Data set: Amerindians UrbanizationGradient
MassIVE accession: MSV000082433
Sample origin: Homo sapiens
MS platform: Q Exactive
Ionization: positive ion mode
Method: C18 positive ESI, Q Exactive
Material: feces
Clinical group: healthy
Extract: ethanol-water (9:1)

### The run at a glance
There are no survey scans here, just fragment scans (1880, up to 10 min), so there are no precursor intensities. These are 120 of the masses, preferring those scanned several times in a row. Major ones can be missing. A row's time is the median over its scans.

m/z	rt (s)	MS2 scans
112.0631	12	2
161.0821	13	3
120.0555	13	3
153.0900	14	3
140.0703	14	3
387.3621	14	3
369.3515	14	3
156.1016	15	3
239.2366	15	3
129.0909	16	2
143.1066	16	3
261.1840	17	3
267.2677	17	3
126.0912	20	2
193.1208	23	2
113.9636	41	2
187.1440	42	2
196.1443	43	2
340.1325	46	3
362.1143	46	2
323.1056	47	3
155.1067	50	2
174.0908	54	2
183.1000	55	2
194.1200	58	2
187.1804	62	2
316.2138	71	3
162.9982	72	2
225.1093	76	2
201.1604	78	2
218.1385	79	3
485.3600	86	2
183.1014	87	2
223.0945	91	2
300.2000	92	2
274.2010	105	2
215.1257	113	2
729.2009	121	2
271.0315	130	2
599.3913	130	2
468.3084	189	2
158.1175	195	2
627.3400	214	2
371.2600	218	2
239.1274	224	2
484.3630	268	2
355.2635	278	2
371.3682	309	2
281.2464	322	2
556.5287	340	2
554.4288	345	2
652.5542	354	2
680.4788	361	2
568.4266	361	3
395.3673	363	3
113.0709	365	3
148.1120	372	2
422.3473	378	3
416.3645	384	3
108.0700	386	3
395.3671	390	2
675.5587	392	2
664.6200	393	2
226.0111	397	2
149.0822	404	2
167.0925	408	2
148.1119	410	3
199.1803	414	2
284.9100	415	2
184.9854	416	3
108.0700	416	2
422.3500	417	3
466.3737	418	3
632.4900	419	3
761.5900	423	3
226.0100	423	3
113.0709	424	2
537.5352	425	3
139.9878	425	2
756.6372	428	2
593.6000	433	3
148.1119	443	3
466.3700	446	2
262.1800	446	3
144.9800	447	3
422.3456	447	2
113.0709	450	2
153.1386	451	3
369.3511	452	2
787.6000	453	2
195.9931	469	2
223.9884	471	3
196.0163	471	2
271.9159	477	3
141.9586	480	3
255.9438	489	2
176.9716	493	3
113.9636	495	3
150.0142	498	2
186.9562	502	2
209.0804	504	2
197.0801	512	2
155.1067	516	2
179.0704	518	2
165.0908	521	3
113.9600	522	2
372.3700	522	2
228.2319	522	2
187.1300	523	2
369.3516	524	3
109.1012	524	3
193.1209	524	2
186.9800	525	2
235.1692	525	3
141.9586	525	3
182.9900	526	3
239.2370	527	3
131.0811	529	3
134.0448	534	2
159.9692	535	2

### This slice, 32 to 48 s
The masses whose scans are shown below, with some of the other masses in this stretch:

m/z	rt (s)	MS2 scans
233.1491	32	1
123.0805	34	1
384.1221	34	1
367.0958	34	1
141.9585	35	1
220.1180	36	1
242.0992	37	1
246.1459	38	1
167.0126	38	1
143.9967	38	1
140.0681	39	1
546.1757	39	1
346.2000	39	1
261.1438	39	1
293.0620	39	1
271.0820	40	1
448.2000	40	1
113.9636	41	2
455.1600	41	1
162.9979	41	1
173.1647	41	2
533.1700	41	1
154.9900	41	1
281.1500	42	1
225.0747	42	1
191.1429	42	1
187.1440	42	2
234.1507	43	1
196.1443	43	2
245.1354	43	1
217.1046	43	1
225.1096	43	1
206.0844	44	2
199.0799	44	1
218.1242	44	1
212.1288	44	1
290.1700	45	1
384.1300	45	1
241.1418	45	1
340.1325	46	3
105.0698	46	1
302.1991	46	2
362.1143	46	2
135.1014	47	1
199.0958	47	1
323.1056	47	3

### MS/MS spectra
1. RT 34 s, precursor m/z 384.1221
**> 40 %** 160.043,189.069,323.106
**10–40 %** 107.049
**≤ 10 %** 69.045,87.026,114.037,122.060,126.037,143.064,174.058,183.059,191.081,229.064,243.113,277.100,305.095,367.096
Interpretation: Ion C16H22N3O6S+, likely [M+H]+ of C16H21N3O6S; structure open. Confidence 0.80. Class: Carboxylic acids and derivatives.
Annotated peaks:
- 69.045 = C3H5N2+
- 87.026 = C4H7S+
- 107.049 = C7H7O+
- 114.037 = C5H8NS+
- 122.060 = C7H8NO+
- 126.037 = C6H8NS+
- 143.064 = C6H11N2S+
- 160.043 = C6H10NO2S+
- 174.058 = C7H12NO2S+
- 183.059 = C8H11N2OS+
- 191.081 = C10H11N2O2+ loss of C6H11NO4S
- 229.064 = C9H13N2O3S+ loss of C7H9NO3
- 243.113 = C14H15N2O2+ loss of C2H7NO4S
- 277.100 = C14H17N2O2S+ loss of C2H5NO4
- 305.095 = C15H17N2O3S+ loss of CH5NO3
- 323.106 = C15H19N2O4S+ loss of CH3NO2
- 367.096 = C16H19N2O6S+ loss of NH3
Chance of each structure for C16H21N3O6S [M+H]+:
- amoxicilloic acid, CC1(C)SC(C(NC(=O)C(N)c2ccc(O)cc2)C(=O)O)NC1C(=O)O: 0.50
- CC(C)(S)C(N=CC(NC(=O)C(N)c1ccc(O)cc1)C(=O)O)C(=O)O: 0.04
- none of these: 0.46

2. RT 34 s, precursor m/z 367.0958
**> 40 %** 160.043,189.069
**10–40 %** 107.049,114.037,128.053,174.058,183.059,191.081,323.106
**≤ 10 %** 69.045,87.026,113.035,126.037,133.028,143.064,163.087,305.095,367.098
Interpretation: Comes out with scan 1, and the two masses fit one molecule, C16H21N3O6S, as [M+H]+ there and [M+H-NH3]+ here. The ion is then C16H19N2O6S+.
Annotated peaks:
- 69.045 = C3H5N2+
- 87.026 = C4H7S+
- 107.049 = C7H7O+
- 113.035 = C4H5N2O2+
- 114.037 = C5H8NS+
- 126.037 = C6H8NS+
- 128.053 = C6H10NS+
- 133.028 = C8H5O2+
- 143.064 = C6H11N2S+
- 160.043 = C6H10NO2S+
- 163.087 = C9H11N2O+
- 174.058 = C7H12NO2S+ loss of C9H7NO4
- 183.059 = C8H11N2OS+ loss of C8H8O5
- 191.081 = C10H11N2O2+ loss of C6H8O4S
- 305.095 = C15H17N2O3S+ loss of CH2O3
- 323.106 = C15H19N2O4S+ loss of CO2
- 367.098 = C16H19N2O6S+ (precursor)

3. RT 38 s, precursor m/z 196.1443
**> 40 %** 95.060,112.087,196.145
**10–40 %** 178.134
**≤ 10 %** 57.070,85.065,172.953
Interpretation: The ion is C10H18N3O+. Confidence 1.00. Class: Fatty Acyls.
Annotated peaks:
- 95.060 = C5H7N2+ loss of C5H11NO
- 112.087 = C5H10N3+ loss of C5H8O
- 178.134 = C10H16N3+ loss of H2O
- 196.145 = C10H18N3O+ (precursor)

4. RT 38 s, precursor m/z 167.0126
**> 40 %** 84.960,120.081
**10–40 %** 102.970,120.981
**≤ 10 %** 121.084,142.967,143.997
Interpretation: Likely calcium adduct ion: CaC5H7N2O2+. Confidence 0.86.

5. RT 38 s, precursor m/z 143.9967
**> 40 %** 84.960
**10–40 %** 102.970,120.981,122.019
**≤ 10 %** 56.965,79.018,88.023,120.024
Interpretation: Likely inorganic or metal-containing ion. Confidence 0.80.

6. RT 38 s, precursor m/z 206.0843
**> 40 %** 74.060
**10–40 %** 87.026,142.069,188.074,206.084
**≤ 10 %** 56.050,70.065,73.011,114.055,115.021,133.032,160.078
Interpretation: Ion C8H16NO3S+, likely [M+H]+ of C8H15NO3S; structure open. Confidence 0.95. Class: Carboxylic acids and derivatives.
Annotated peaks:
- 56.050 = C3H6N+ loss of C5H10O3S
- 74.060 = C3H8NO+ loss of C5H8O2S
- 87.026 = C4H7S+ loss of C4H9NO3
- 115.021 = C5H7OS+ loss of C3H9NO2
- 133.032 = C5H9O2S+ loss of C3H7NO
- 142.069 = C7H12NS+ loss of CH2O2 + H2O
- 188.074 = C8H14NO2S+ loss of H2O
- 206.084 = C8H16NO3S+ (precursor)
Chance of each structure for C8H15NO3S [M+H]+:
- CC(O)C1NC(C(=O)O)C(C)(C)S1 (in silico): 0.12
- CC1(CO)NC(C(=O)O)C(C)(C)S1 (in silico): 0.04
- none of these: 0.84

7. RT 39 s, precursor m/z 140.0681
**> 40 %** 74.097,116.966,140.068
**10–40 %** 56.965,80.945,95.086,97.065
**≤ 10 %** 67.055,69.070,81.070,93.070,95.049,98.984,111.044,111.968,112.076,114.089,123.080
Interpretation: Tentative composition C5H11NNaO2+. The call may need more than this one scan. Some main peaks are unassigned, so the spectrum may be mixed.

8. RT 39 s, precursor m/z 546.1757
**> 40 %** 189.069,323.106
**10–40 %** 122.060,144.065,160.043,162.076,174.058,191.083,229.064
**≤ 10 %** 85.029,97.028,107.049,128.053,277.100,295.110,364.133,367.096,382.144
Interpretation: Fragments with one fitting formula: 144.065 C6H10NO3+, 122.060 C7H8NO+, 107.049 C7H7O+.

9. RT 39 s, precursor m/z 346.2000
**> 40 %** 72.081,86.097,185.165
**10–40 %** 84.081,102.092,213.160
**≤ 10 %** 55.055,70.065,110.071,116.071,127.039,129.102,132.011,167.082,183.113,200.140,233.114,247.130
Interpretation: Fragments with one fitting formula: 129.102 C6H13N2O+, 116.071 C5H10NO2+, 102.092 C5H12NO+, 86.097 C5H12N+, 84.081 C5H10N+, 72.081 C4H10N+, 70.065 C4H8N+, 55.055 C4H7+. Often a marker: 86.097 (leucine or isoleucine immonium); isomers are possible.

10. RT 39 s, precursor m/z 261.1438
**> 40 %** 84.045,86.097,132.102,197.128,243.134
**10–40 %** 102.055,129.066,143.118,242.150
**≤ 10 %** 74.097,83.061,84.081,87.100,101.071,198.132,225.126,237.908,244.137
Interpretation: Ion C11H21N2O5+, likely [M+H]+ of C11H20N2O5; structure open. Confidence 0.97. Class: Carboxylic acids and derivatives.
Annotated peaks:
- 74.097 = C4H12N+ loss of C7H9NO5
- 83.061 = C4H7N2+ loss of C7H14O5
- 84.045 = C4H6NO+ loss of C7H15NO4
- 84.081 = C5H10N+ loss of C6H11NO5
- 86.097 = C5H12N+ loss of C6H9NO5
- 101.071 = C4H9N2O+ loss of C7H12O4
- 102.055 = C4H8NO2+ loss of C7H13NO3
- 129.066 = C5H9N2O2+ loss of C6H12O3
- 132.102 = C6H14NO2+ loss of C5H7NO3
- 143.118 = C7H15N2O+ loss of C4H6O4
- 197.128 = C10H17N2O2+ loss of CH2O2 + H2O
- 243.134 = C11H19N2O4+ loss of H2O
Chance of each structure for C11H20N2O5 [M+H]+:
- glutamylisoleucine, CCC(C)C(NC(=O)C(N)CCC(=O)O)C(=O)O: 0.43
- Glu-Leu, CC(C)CC(NC(=O)C(N)CCC(=O)O)C(=O)O: 0.03
- gamma-Glu-Ile, CCC(C)C(NC(=O)CCC(N)C(=O)O)C(=O)O: 0.03
- none of these: 0.51

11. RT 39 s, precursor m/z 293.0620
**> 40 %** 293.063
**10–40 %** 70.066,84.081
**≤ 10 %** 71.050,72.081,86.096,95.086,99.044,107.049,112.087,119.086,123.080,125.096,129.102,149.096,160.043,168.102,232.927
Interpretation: Fragments with one fitting formula: 95.086 C7H11+, 86.096 C5H12N+, 84.081 C5H10N+, 72.081 C4H10N+, 71.050 C4H7O+, 70.066 C4H8N+. Often a marker: 86.096 (leucine or isoleucine immonium), 84.081 (lysine or pipecolate immonium), 70.066 (proline immonium); isomers are possible. Ranked ion formulas (unconfirmed): C10H17N2O4S2+, score 0.17; C9H13N2O9+, score 0.11.

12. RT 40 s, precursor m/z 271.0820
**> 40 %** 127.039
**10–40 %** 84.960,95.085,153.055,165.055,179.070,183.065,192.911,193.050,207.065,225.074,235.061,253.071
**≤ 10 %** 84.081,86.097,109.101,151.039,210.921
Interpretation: The ion is C12H15O7+. Confidence 0.98.
Annotated peaks:
- 95.085 = C7H11+ loss of C5H4O7
- 109.101 = C8H13+ loss of C4H2O7
- 127.039 = C6H7O3+ loss of C6H8O4
- 151.039 = C8H7O3+ loss of C4H8O4
- 153.055 = C8H9O3+ loss of C4H6O4
- 165.055 = C9H9O3+ loss of C3H6O4
- 179.070 = C10H11O3+ loss of C2H4O4
- 183.065 = C9H11O4+ loss of C3H4O3
- 193.050 = C10H9O4+ loss of C2H6O3
- 207.065 = C11H11O4+ loss of CH2O2 + H2O
- 235.061 = C12H11O5+ loss of 2 H2O
- 253.071 = C12H13O6+ loss of H2O

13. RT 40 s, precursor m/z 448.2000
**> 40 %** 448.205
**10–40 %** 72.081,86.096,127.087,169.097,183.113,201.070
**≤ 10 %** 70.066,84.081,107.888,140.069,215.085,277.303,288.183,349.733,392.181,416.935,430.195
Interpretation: Fragments with one fitting formula: 86.096 C5H12N+, 84.081 C5H10N+, 72.081 C4H10N+, 70.066 C4H8N+. Often a marker: 86.096 (leucine or isoleucine immonium), 84.081 (lysine or pipecolate immonium), 70.066 (proline immonium); isomers are possible.

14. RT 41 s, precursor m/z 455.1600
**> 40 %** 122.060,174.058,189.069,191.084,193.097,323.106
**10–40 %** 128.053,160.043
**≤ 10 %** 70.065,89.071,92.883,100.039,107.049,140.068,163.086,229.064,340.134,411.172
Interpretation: Fragments with one fitting formula: 89.071 C3H9N2O+. Ranked ion formulas (unconfirmed): C19H27N4O7S+, score 0.14.

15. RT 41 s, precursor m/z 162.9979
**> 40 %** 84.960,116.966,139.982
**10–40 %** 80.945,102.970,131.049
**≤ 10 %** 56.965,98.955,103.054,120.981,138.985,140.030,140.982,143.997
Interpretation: Likely inorganic or metal-containing ion. This scan alone may not settle the call. Confidence 0.78.

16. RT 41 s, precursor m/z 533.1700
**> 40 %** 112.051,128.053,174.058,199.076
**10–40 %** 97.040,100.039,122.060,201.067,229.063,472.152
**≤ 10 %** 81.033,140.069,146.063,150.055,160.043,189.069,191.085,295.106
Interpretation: Fragments with one fitting formula: 100.039 C4H6NO2+, 97.040 C4H5N2O+. Ranked ion formulas (unconfirmed): C24H29N4O8S+, score 0.09.

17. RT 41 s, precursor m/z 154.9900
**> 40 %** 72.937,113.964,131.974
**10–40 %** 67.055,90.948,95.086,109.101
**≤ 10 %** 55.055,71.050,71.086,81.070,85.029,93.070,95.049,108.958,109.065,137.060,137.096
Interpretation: Likely iron adduct ion: FeC4H7N2O+. Confidence 0.95.

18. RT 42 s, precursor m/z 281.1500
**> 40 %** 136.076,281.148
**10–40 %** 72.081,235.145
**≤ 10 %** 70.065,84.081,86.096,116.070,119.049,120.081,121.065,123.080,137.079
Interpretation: Tentatively Val-Tyr, CC(C)C(N)C(=O)NC(Cc1ccc(O)cc1)C(=O)O or a related isomer (C14H20N2O4, [M+H]+). Confidence 0.66. Class: Carboxylic acids and derivatives.
Annotated peaks:
- 70.065 = C4H8N+
- 72.081 = C4H10N+
- 84.081 = C5H10N+ loss of C9H11NO4
- 86.096 = C5H12N+ loss of C9H9NO4
- 116.070 = C5H10NO2+ loss of C9H11NO2
- 119.049 = C8H7O+ loss of C6H14N2O3
- 120.081 = C8H10N+ loss of C6H11NO4
- 123.080 = C8H11O+ loss of C6H10N2O3
- 136.076 = C8H10NO+ loss of C6H11NO3
- 235.145 = C13H19N2O2+ loss of CH2O2
- 281.148 = C14H21N2O4+ (precursor)
Chance of each structure for C14H20N2O4 [M+H]+:
- Val-Tyr, CC(C)C(N)C(=O)NC(Cc1ccc(O)cc1)C(=O)O: 0.21
- Tyrosyl-Valine, CC(C)C(NC(=O)C(N)Cc1ccc(O)cc1)C(=O)O: 0.05
- none of these: 0.74

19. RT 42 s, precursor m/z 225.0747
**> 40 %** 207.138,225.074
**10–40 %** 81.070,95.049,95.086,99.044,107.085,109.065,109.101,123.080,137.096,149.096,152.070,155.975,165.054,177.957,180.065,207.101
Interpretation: Mass differences fit C2H4O2 to 165.054. Fragments with one fitting formula: 149.096 C10H13O+, 109.065 C7H9O+, 107.085 C8H11+, 95.086 C7H11+, 81.070 C6H9+.

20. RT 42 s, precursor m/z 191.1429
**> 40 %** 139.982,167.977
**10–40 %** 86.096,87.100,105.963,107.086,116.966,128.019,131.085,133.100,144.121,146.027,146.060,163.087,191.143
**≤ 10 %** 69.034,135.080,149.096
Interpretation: Fragments with one fitting formula: 133.100 C10H13+, 131.085 C10H11+, 107.086 C8H11+, 69.034 C4H5O+.

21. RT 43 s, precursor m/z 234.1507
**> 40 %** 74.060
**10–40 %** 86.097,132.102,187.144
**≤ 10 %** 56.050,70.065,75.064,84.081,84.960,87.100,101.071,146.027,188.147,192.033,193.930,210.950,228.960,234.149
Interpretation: Fragments with one fitting formula: 86.097 C5H12N+, 74.060 C3H8NO+, 56.050 C3H6N+. Often a marker: 86.097 (leucine or isoleucine immonium); isomers are possible.

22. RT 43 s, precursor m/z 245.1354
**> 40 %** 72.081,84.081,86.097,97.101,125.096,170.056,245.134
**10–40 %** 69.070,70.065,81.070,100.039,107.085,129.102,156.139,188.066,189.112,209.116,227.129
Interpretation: Fragments with one fitting formula: 170.056 C6H8N3O3+, 107.085 C8H11+, 84.081 C5H10N+, 81.070 C6H9+, 69.070 C5H9+. Often a marker: 84.081 (lysine or pipecolate immonium); isomers are possible.

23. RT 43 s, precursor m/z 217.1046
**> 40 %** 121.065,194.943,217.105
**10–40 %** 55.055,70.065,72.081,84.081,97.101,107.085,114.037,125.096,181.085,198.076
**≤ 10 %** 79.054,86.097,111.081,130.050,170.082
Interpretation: Fragments with one fitting formula: 170.082 C8H12NO3+, 107.085 C8H11+, 86.097 C5H12N+, 84.081 C5H10N+, 79.054 C6H7+, 72.081 C4H10N+, 70.065 C4H8N+, 55.055 C4H7+. Often a marker: 86.097 (leucine or isoleucine immonium), 84.081 (lysine or pipecolate immonium), 70.065 (proline immonium); isomers are possible.

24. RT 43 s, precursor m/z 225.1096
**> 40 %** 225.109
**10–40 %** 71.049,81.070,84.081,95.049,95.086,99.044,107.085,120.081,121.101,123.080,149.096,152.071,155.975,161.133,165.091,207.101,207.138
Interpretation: Fragments with one fitting formula: 152.071 C8H10NO2+, 120.081 C8H10N+, 99.044 C5H7O2+, 95.086 C7H11+, 84.081 C5H10N+, 81.070 C6H9+, 71.049 C4H7O+. Often a marker: 120.081 (phenylalanine immonium), 84.081 (lysine or pipecolate immonium); isomers are possible.

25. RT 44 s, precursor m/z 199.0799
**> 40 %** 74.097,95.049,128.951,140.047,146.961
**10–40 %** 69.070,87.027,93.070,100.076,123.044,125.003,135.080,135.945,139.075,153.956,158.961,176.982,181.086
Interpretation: Tentative composition C5H12N4NaO3+. Some main peaks are unassigned, so the spectrum may be mixed.

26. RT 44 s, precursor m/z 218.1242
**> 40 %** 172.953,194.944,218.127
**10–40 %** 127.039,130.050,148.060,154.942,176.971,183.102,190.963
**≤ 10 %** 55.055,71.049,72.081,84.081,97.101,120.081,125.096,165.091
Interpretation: Unknown.

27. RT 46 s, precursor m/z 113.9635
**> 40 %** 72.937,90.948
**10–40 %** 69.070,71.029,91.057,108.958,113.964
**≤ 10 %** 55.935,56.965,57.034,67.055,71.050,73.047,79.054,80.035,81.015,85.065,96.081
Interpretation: Likely iron adduct ion: FeC2H4NO+. Confidence 0.97.

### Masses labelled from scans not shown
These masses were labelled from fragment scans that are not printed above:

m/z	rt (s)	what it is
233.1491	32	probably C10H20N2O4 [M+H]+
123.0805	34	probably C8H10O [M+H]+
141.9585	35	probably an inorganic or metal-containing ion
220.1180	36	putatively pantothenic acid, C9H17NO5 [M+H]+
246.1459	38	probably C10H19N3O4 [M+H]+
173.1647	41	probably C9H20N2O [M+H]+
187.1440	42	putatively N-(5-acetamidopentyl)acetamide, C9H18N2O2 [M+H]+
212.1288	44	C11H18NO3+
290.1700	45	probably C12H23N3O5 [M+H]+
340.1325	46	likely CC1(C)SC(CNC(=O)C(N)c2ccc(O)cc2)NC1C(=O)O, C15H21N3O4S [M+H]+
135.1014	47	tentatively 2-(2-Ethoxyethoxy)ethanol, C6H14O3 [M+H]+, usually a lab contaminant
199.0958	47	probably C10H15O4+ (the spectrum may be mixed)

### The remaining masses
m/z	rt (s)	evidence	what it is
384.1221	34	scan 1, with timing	probably [M+NH4]+ of the molecule that gives 367.0958 (C16H18N2O6S)
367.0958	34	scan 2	probably C16H18N2O6S [M+H]+
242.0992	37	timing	probably [M+Na]+ of the molecule that gives 220.1180 (putatively pantothenic acid)
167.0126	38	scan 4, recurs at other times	probably a calcium adduct ion (perhaps background, or a peak's tail)
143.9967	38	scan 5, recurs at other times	probably an inorganic or metal-containing ion (perhaps background, or a peak's tail)
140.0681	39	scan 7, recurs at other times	tentatively C5H11NNaO2+ (the spectrum may be mixed) (perhaps background, or a peak's tail)
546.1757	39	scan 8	unlabelled
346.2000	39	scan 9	unlabelled
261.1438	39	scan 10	probably C11H20N2O5 [M+H]+
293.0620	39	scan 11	unlabelled
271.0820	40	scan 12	C12H15O7+
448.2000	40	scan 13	unlabelled
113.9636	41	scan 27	probably an iron adduct ion
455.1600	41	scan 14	unlabelled
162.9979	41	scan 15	probably an inorganic or metal-containing ion
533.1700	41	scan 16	unlabelled
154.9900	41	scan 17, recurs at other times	probably an iron adduct ion (perhaps background, or a peak's tail)
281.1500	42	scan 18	tentatively Val-Tyr or an isomer, C14H20N2O4 [M+H]+
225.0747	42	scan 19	unlabelled
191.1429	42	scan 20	unlabelled
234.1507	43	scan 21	unlabelled
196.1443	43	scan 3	C10H18N3O+
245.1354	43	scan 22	unlabelled
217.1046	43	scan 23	unlabelled
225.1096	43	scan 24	unlabelled
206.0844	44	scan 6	probably C8H15NO3S [M+H]+
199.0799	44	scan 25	tentatively C5H12N4NaO3+ (the spectrum may be mixed)
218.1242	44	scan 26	unlabelled
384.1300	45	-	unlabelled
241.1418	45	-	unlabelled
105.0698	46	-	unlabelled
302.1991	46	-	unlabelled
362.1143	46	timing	probably [M+Na]+ of the molecule that gives 340.1325 (likely CC1(C)SC(CNC(=O)C(N)c2ccc(O)cc2)NC1C(=O)O)
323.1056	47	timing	probably [M+H-NH3]+ of the molecule that gives 340.1325 (likely CC1(C)SC(CNC(=O)C(N)c2ccc(O)cc2)NC1C(=O)O)

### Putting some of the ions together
- At 34 s, 2 masses probably come from one molecule, C16H18N2O6S: 367.0958 [M+H]+ and 384.1221 [M+NH4]+.
- At 36 s, 2 masses probably come from one molecule, putatively pantothenic acid (C9H17NO5): 220.1180 [M+H]+ and 242.0992 [M+Na]+.
- At 46 s, 3 masses probably come from one molecule, likely CC1(C)SC(CNC(=O)C(N)c2ccc(O)cc2)NC1C(=O)O (C15H21N3O4S): 340.1325 [M+H]+, 362.1143 [M+Na]+ and 323.1056 [M+H-NH3]+.